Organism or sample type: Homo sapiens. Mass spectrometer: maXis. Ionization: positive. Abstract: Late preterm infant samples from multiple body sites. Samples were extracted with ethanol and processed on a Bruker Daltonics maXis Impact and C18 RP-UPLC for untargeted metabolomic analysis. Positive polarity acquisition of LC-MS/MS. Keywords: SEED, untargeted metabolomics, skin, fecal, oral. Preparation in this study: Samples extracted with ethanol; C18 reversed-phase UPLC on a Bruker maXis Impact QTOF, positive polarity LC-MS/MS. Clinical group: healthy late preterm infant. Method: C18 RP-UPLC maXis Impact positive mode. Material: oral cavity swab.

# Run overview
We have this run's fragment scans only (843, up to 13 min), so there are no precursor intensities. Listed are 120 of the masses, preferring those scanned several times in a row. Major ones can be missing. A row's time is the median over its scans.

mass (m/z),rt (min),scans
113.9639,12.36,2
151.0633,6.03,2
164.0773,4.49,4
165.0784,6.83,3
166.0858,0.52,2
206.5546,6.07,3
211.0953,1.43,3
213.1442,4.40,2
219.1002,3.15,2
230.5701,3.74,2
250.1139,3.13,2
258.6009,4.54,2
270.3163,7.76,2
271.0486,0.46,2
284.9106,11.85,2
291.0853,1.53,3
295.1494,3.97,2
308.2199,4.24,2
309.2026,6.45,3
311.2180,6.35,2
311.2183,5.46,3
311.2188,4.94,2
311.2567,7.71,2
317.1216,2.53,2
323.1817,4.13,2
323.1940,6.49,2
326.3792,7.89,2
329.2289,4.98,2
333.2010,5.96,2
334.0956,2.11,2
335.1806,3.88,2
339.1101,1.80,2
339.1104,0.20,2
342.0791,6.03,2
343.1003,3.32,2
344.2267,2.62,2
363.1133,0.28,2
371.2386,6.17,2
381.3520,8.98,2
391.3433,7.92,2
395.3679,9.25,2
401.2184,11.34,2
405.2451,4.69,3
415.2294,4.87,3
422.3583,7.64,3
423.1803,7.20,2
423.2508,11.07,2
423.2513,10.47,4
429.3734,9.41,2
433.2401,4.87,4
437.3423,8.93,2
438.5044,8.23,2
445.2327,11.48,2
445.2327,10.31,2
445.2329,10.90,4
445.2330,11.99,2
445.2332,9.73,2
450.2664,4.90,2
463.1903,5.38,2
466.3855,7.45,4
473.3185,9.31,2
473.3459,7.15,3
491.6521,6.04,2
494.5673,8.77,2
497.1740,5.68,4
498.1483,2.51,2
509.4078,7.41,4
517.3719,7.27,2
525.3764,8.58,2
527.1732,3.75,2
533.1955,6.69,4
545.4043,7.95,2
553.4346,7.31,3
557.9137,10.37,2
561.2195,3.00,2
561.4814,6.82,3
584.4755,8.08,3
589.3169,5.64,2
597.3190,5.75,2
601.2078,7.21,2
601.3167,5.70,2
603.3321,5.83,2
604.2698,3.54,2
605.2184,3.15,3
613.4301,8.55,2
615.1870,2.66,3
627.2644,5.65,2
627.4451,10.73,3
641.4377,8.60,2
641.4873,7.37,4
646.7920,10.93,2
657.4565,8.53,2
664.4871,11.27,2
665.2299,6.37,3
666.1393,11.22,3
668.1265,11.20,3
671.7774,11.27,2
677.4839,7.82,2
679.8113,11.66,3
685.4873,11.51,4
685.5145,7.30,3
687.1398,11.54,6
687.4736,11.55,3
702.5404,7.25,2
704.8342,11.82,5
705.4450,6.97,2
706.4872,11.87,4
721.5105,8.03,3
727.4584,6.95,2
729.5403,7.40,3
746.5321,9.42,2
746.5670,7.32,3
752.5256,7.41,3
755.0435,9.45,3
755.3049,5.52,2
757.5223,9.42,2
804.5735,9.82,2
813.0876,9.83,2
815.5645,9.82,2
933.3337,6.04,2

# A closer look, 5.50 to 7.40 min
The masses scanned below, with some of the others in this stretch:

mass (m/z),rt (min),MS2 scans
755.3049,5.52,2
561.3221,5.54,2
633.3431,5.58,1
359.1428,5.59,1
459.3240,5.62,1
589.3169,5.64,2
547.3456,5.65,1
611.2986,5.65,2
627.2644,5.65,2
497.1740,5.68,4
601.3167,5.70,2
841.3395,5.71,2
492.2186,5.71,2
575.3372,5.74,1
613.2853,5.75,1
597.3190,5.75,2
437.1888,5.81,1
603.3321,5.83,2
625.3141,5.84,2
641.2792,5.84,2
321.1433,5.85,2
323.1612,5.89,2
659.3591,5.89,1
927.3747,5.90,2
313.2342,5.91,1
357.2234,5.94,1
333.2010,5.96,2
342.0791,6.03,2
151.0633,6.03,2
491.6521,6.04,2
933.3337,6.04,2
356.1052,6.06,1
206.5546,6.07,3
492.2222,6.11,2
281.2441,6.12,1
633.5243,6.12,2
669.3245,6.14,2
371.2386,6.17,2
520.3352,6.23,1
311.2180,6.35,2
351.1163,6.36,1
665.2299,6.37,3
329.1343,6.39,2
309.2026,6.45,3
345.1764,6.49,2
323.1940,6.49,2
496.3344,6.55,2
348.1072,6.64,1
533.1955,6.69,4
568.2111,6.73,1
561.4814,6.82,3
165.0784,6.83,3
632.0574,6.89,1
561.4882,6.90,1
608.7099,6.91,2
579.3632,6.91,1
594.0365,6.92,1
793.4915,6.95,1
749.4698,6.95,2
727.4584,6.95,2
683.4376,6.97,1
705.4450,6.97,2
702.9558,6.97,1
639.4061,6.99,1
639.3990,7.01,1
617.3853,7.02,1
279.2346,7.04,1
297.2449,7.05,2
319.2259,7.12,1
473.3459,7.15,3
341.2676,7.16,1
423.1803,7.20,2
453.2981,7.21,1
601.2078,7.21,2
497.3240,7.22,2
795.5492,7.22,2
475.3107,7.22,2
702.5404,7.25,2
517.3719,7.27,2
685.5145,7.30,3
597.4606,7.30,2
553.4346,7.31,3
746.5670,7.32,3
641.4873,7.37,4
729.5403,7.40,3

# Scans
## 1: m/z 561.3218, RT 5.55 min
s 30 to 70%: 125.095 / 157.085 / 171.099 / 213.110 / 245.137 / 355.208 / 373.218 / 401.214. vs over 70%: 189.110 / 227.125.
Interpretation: Tentative composition C28H49O11+.
Peaks:
125.095 C8H13O+
157.085 C8H13O3+
171.099 C9H15O3+
189.110 C9H17O4+
213.110 C11H17O4+
227.125 C12H19O4+
245.137 C12H21O5+
355.208 C19H31O6+
373.218 C19H33O7+
401.214 C20H33O8+

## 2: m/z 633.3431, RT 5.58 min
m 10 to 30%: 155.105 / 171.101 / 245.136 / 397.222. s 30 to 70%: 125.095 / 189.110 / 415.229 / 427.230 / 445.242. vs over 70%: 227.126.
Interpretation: Tentative composition C31H53O13+.
Peaks:
125.095 C8H13O+
155.105 C9H15O2+
171.101 C9H15O3+
189.110 C9H17O4+
227.126 C12H19O4+
245.136 C12H21O5+
397.222 C21H33O7+
415.229 C21H35O8+
427.230 C22H35O8+
445.242 C22H37O9+

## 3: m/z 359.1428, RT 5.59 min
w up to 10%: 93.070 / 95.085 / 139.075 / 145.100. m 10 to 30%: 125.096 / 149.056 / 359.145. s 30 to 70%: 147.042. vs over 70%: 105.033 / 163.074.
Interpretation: Fragments with one fitting formula: 93.070 C7H9+. Ranked ion formulas (unconfirmed): C15H23N2O8+ 0.11. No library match.

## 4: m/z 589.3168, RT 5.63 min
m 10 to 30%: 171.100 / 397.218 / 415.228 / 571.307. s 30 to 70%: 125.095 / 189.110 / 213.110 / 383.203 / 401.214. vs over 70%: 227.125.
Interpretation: Tentative composition C29H49O12+.
Peaks:
125.095 C8H13O+
171.100 C9H15O3+
189.110 C9H17O4+
213.110 C11H17O4+
227.125 C12H19O4+
383.203 C20H31O7+
397.218 C21H33O7+
401.214 C20H33O8+
415.228 C21H35O8+
571.307 C29H47O11+ (loss of H2O)

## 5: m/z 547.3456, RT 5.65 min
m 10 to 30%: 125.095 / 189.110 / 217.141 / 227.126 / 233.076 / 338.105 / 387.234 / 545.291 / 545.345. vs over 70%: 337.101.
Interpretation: Tentative composition C28H51O10+. A better scan would help confirm this.

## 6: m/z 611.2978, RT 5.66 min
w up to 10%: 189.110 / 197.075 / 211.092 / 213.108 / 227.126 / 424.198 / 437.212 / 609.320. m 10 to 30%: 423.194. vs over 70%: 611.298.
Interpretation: Tentative composition C29H48NaO12+.
Peaks:
211.092 C9H16NaO4+
213.108 C9H18NaO4+
423.194 C20H32NaO8+
611.298 C29H48NaO12+ (precursor)

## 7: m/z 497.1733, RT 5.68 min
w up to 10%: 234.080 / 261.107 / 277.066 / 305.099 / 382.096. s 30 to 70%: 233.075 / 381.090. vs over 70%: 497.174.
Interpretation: Composition C25H30NaO9+; not identified further. A better scan would help confirm this.

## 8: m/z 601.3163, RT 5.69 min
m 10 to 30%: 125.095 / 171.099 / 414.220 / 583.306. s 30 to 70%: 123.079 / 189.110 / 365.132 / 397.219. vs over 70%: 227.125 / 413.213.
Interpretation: Ion C30H49O12+, likely [M+H]+ of C30H48O12; structure open.
Peaks:
123.079 C8H11O+
125.095 C8H13O+
189.110 C9H17O4+
227.125 C12H19O4+
397.219 C21H33O7+
413.213 C21H33O8+
583.306 C30H47O11+ (loss of H2O)

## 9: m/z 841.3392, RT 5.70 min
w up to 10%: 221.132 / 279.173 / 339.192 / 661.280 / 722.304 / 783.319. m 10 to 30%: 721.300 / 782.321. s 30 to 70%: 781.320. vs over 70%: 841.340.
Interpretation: Mass differences fit C2H4O2 to 781.320, C6H12O6 to 661.280. No confident formula. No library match.

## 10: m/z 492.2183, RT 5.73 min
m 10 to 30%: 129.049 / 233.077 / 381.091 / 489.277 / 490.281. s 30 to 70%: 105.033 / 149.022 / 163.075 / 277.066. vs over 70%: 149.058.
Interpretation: Ion C25H34NO9+, likely [M+NH4]+ of C25H30O9; structure open. This ion alone may not settle the call.
Peaks:
105.033 C7H5O+
149.022 C8H5O3+
149.058 C9H9O2+
163.075 C10H11O2+

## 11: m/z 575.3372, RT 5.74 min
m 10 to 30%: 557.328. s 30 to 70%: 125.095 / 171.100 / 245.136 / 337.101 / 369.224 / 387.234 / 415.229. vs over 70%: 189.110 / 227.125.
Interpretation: Tentative composition C29H51O11+.
Peaks:
125.095 C8H13O+
171.100 C9H15O3+
189.110 C9H17O4+
227.125 C12H19O4+
245.136 C12H21O5+
369.224 C20H33O6+
387.234 C20H35O7+
415.229 C21H35O8+
557.328 C29H49O10+ (loss of H2O)

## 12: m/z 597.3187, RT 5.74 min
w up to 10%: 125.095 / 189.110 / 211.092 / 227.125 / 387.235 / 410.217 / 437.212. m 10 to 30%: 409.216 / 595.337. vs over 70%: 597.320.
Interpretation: Tentative composition C29H50NaO11+.
Peaks:
189.110 C9H17O4+
211.092 C9H16NaO4+
409.216 C20H34NaO7+
437.212 C21H34NaO8+
597.320 C29H50NaO11+ (precursor)

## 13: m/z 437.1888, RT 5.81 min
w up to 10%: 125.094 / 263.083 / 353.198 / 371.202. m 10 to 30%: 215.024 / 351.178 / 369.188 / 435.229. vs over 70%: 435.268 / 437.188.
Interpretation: Tentative composition C24H30NaO6+. A better scan would help confirm this.

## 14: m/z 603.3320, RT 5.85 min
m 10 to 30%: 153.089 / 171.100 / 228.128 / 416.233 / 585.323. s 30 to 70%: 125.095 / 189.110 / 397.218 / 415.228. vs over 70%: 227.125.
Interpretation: Tentative composition C30H51O12+. This ion alone may not settle the call.
Peaks:
125.095 C8H13O+
153.089 C9H13O2+
171.100 C9H15O3+
189.110 C9H17O4+
227.125 C12H19O4+
397.218 C21H33O7+
415.228 C21H35O8+
585.323 C30H49O11+ (loss of H2O)

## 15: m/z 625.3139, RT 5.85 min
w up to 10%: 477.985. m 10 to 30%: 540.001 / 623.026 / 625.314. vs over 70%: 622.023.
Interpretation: Tentative composition C30H50NaO12+. A better scan would help confirm this. Much of the strong signal is not assigned to this ion.

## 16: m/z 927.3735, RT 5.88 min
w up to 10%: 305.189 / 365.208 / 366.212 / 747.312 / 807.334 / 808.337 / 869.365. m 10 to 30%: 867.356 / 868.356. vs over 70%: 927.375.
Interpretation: Mass differences fit C2H4O2 to 867.356, C6H12O6 to 747.312. No confident formula. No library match.

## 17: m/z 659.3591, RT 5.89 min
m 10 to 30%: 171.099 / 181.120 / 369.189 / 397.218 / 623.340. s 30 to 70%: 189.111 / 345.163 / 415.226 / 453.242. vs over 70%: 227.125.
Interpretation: Tentative composition C33H55O13+. A better scan would help confirm this.
Peaks:
189.111 C9H17O4+
227.125 C12H19O4+
345.163 C27H21+
369.189 C19H29O7+
397.218 C21H33O7+
623.340 C33H51O11+ (loss of 2 H2O)

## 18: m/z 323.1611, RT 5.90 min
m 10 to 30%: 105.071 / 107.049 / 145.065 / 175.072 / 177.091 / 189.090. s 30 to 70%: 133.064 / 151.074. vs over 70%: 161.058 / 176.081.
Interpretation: Tentative composition C21H23O3+. A better scan would help confirm this.
Peaks:
105.071 C8H9+
107.049 C7H7O+
133.064 C9H9O+
145.065 C10H9O+
151.074 C9H11O2+
161.058 C10H9O2+
177.091 C11H13O2+
189.090 C12H13O2+

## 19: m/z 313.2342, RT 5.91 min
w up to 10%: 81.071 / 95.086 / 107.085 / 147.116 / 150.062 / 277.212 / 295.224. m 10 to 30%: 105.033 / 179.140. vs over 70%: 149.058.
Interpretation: Composition C18H33O4+; not identified further. A better scan would help confirm this.
Peaks:
81.071 C6H9+
95.086 C7H11+
105.033 C7H5O+
107.085 C8H11+
147.116 C11H15+
149.058 C9H9O2+
295.224 C18H31O3+ (loss of H2O)

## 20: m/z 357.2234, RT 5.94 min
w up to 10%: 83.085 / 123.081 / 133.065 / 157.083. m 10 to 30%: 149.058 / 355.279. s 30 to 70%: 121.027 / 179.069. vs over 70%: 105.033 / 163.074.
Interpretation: Fragments with one fitting formula: 83.085 C6H11+. No confident formula. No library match.

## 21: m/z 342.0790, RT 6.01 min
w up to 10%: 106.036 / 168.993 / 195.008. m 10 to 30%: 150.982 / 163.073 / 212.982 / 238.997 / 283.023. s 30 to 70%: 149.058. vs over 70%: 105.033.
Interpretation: Likely calcium adduct ion: CaC17H19N2OCl+.

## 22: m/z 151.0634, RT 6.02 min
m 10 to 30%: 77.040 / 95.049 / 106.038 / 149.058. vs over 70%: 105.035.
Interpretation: Composition C6H7N4O+; not identified further. A better scan would help confirm this. Much of the strong signal is not assigned to this ion.

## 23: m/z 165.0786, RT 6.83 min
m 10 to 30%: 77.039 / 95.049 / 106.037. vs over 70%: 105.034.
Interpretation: Ranked ion formulas (unconfirmed): C7H9N4O+ 0.26. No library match.

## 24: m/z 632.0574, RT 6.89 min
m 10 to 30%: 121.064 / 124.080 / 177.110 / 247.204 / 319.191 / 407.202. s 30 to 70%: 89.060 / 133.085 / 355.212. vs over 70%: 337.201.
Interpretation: Fragments with one fitting formula: 89.060 C4H9O2+. Possible markers: 89.060 (polyethylene glycol unit). No confident formula. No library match.

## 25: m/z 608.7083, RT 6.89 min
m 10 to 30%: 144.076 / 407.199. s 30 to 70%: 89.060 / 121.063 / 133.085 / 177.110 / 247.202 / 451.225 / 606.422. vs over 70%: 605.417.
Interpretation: Fragments with one fitting formula: 89.060 C4H9O2+. Possible markers: 89.060 (polyethylene glycol unit). No confident formula. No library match.

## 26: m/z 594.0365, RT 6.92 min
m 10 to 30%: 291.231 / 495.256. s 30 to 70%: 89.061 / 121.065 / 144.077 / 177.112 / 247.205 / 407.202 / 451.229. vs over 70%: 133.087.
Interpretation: Fragments with one fitting formula: 89.061 C4H9O2+. Possible markers: 89.061 (polyethylene glycol unit). No confident formula. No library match.

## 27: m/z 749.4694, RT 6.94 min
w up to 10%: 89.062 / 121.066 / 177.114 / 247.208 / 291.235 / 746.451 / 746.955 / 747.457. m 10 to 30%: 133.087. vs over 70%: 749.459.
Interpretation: No confident formula. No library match.

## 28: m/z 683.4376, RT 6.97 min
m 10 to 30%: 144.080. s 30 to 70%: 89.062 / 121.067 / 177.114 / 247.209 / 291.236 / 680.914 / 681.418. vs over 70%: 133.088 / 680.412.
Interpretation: Tentative composition C35H64NaO11+. A better scan would help confirm this.

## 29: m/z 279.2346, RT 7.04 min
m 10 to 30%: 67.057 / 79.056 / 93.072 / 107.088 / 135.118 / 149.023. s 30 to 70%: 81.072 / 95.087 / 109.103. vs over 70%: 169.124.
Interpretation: Composition C18H31O2+; not identified further. A better scan would help confirm this. Much of the strong signal is not assigned to this ion.

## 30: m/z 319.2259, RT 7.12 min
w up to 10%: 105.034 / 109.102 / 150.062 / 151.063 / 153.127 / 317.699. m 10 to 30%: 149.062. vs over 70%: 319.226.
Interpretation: Tentative composition C20H31O3+. A better scan would help confirm this.

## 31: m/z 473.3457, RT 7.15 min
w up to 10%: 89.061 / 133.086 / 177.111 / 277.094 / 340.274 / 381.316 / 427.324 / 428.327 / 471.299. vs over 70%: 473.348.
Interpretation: Tentative composition C26H49O7+. A better scan would help confirm this.

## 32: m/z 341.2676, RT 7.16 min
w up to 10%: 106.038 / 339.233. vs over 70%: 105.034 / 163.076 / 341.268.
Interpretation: Ranked ion formulas (unconfirmed): C20H37O4+ 0.66. Top candidate: [M+H]+ of C20H36O4. Assuming C20H37O4+: assigned product ions: 163.076 C10H11O2+, 105.034 C7H5O+. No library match.

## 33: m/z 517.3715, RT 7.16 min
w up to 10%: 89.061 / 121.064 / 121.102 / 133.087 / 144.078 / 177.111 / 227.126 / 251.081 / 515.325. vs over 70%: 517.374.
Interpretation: Tentatively Dodecylheptaglycol, CCCCCCCCCCCCOCCOCCOCCOCCOCCOCCOCCO or a related isomer (C26H54O8, [M+Na]+). A better scan would help confirm this.
Peaks:
89.061 C4H9O2+
121.102 C9H13+
133.087 C6H13O3+
177.111 C8H17O4+
517.374 C26H54NaO8+ (precursor)

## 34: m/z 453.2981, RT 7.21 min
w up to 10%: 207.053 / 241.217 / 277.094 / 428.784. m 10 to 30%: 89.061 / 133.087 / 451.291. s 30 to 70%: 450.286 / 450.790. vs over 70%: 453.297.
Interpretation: Tentative composition C27H42NaO4+. This ion alone may not settle the call.

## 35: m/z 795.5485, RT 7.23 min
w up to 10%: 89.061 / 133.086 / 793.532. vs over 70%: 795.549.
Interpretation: Tentative composition C39H80NaO14+. This ion alone may not settle the call.

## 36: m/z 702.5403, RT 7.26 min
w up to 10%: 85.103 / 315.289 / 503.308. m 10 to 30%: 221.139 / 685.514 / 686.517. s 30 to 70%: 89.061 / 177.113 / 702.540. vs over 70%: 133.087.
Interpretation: Tentatively CCCCCCCCCCCCCOCCOCCOCCOCCOCCOCCOCCOCCOCCOCCOCCO or a related isomer (C35H72O12, [M+NH4]+). Class: Organooxygen compounds.
Candidates for C35H72O12 [M+NH4]+, with the chance of each:
CCCCCCCCCCCCCOCCOCCOCCOCCOCCOCCOCCOCCOCCOCCOCCO: 0.41
CC(C)CCCCCCCCCCOCCOCCOCCOCCOCCOCCOCCOCCOCCOCCOCCO: 0.07
none of these: 0.52
Peaks:
85.103 C6H13+
89.061 C4H9O2+
133.087 C6H13O3+
177.113 C8H17O4+
221.139 C10H21O5+
315.289 C19H39O3+
503.308 C22H47O12+
685.514 C35H73O12+ (loss of NH3)
702.540 C35H76NO12+ (precursor)

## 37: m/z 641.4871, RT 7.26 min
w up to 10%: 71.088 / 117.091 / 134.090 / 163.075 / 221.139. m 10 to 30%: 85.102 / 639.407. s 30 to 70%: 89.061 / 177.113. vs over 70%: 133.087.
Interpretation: Ion C33H69O11+, likely [M+H]+ of C33H68O11; structure open. A better scan would help confirm this.
Candidates for C33H68O11 [M+H]+, with the chance of each:
C13-Alcohol-10-ethoxylate, CCCCCCCCCCCCCOCCOCCOCCOCCOCCOCCOCCOCCOCCOCCO: 0.27
none of these: 0.73
Peaks:
85.102 C6H13+
89.061 C4H9O2+
117.091 C6H13O2+
133.087 C6H13O3+
163.075 C10H11O2+
177.113 C8H17O4+
221.139 C10H21O5+

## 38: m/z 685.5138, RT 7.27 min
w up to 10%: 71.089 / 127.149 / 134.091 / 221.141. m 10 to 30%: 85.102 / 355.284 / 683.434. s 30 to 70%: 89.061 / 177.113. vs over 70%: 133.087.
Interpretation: Appears at about the same time as scan 36, and together they fit one molecule, C35H72O12, as [M+NH4]+ there and [M+H]+ here. That would make the ion C35H73O12+.
Candidates for C35H72O12 [M+H]+, with the chance of each:
CCCCCCCCCCCCCOCCOCCOCCOCCOCCOCCOCCOCCOCCOCCOCCO: 0.42
CC(C)CCCCCCCCCCOCCOCCOCCOCCOCCOCCOCCOCCOCCOCCOCCO: 0.05
none of these: 0.53
Peaks:
85.102 C6H13+
89.061 C4H9O2+
127.149 C9H19+
133.087 C6H13O3+
177.113 C8H17O4+
355.284 C21H39O4+

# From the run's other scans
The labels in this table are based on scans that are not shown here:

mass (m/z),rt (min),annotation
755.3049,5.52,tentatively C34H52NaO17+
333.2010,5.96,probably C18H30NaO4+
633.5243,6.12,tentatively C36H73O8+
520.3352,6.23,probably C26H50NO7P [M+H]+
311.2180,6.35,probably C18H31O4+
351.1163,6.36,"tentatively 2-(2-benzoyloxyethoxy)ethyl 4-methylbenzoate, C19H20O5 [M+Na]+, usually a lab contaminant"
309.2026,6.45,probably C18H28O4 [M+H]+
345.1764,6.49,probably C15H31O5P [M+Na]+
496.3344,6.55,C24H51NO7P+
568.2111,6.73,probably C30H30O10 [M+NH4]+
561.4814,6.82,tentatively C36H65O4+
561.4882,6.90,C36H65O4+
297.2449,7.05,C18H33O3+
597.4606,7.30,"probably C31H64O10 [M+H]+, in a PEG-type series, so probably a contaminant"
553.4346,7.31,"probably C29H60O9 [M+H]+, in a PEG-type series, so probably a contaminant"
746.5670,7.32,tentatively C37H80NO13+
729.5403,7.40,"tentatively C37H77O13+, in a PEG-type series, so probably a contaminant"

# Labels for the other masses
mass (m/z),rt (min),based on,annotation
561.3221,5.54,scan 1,tentatively C28H49O11+
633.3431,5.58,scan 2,tentatively C31H53O13+
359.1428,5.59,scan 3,not assigned
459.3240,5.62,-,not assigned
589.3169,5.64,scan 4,tentatively C29H49O12+
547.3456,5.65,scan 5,tentatively C28H51O10+
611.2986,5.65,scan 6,tentatively C29H48NaO12+
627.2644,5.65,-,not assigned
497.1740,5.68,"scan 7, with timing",probably [M+Na]+ of the molecule that gives 492.2186 (C25H30O9)
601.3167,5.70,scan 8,probably C30H48O12 [M+H]+
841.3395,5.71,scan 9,not assigned
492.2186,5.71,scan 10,probably C25H30O9 [M+NH4]+
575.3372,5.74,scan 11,tentatively C29H51O11+
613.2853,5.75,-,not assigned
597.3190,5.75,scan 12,tentatively C29H50NaO11+
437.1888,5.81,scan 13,tentatively C24H30NaO6+
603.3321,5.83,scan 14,tentatively C30H51O12+
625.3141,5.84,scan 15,tentatively C30H50NaO12+ (the spectrum may be mixed)
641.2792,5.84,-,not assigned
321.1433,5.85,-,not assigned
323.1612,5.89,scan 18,tentatively C21H23O3+
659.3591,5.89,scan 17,tentatively C33H55O13+
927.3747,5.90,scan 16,not assigned
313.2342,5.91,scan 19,probably C18H33O4+
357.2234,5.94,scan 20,not assigned
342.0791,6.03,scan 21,probably a calcium adduct ion
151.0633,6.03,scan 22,probably C6H7N4O+ (the spectrum may be mixed)
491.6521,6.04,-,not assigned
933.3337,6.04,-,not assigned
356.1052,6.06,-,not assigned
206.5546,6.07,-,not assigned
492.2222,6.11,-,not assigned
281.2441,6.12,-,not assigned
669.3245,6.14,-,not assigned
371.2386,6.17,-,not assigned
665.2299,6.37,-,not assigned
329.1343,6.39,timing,"probably [M+H]+ of the molecule that gives 351.1163 (tentatively 2-(2-benzoyloxyethoxy)ethyl 4-methylbenzoate), usually a lab contaminant"
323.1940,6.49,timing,probably [M+H]+ of the molecule that gives 345.1764 (C15H31O5P)
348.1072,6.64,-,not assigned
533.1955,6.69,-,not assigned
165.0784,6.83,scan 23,not assigned
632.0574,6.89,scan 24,not assigned
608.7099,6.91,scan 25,not assigned
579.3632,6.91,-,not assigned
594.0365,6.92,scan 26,not assigned
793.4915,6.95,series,"likely an ethoxylated polymer, in a series 44.026 Da apart in neutral mass"
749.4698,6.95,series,"likely an ethoxylated polymer, in a series 44.026 Da apart in neutral mass"
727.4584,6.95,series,"likely an ethoxylated polymer, in a series 44.026 Da apart in neutral mass"
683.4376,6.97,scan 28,"tentatively C35H64NaO11+, in a PEG-type series, so probably a contaminant"
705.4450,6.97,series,"likely an ethoxylated polymer, in a series 44.026 Da apart in neutral mass"
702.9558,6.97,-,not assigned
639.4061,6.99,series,"likely an ethoxylated polymer, in a series 44.026 Da apart in neutral mass"
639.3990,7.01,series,"likely an ethoxylated polymer, in a series 44.026 Da apart in neutral mass"
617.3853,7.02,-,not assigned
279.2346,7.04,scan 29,probably C18H31O2+ (the spectrum may be mixed)
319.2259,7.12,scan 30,tentatively C20H31O3+
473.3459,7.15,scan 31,tentatively C26H49O7+
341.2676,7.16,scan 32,not assigned
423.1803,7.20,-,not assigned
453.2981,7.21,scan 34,tentatively C27H42NaO4+
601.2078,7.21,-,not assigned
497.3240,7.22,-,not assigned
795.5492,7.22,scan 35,tentatively C39H80NaO14+
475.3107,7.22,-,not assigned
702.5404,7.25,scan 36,"tentatively CCCCCCCCCCCCCOCCOCCOCCOCCOCCOCCOCCOCCOCCOCCOCCO or an isomer, C35H72O12 [M+NH4]+, usually a lab contaminant"
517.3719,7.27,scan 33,"tentatively Dodecylheptaglycol or an isomer, C26H54O8 [M+Na]+, usually a lab contaminant"
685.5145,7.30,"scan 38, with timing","probably [M+H]+ of the molecule that gives 702.5404 (C35H72O12), usually a lab contaminant"
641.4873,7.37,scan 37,"probably C33H68O11 [M+H]+, in a PEG-type series, so probably a contaminant"

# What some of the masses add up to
- At 5.71 min, 2 masses probably come from one molecule, C25H30O9: 492.2186 [M+NH4]+ and 497.1740 [M+Na]+.
- At 6.36 min, 2 masses probably come from one molecule, tentatively 2-(2-benzoyloxyethoxy)ethyl 4-methylbenzoate (C19H20O5), usually a lab contaminant: 351.1163 [M+Na]+ and 329.1343 [M+H]+.
- At 6.49 min, 2 masses probably come from one molecule, C15H31O5P: 345.1764 [M+Na]+ and 323.1940 [M+H]+.
- At 7.25 min, 2 masses probably come from one molecule, tentatively CCCCCCCCCCCCCOCCOCCOCCOCCOCCOCCOCCOCCOCCOCCOCCO or an isomer (C35H72O12), usually a lab contaminant: 702.5404 [M+NH4]+ and 685.5145 [M+H]+.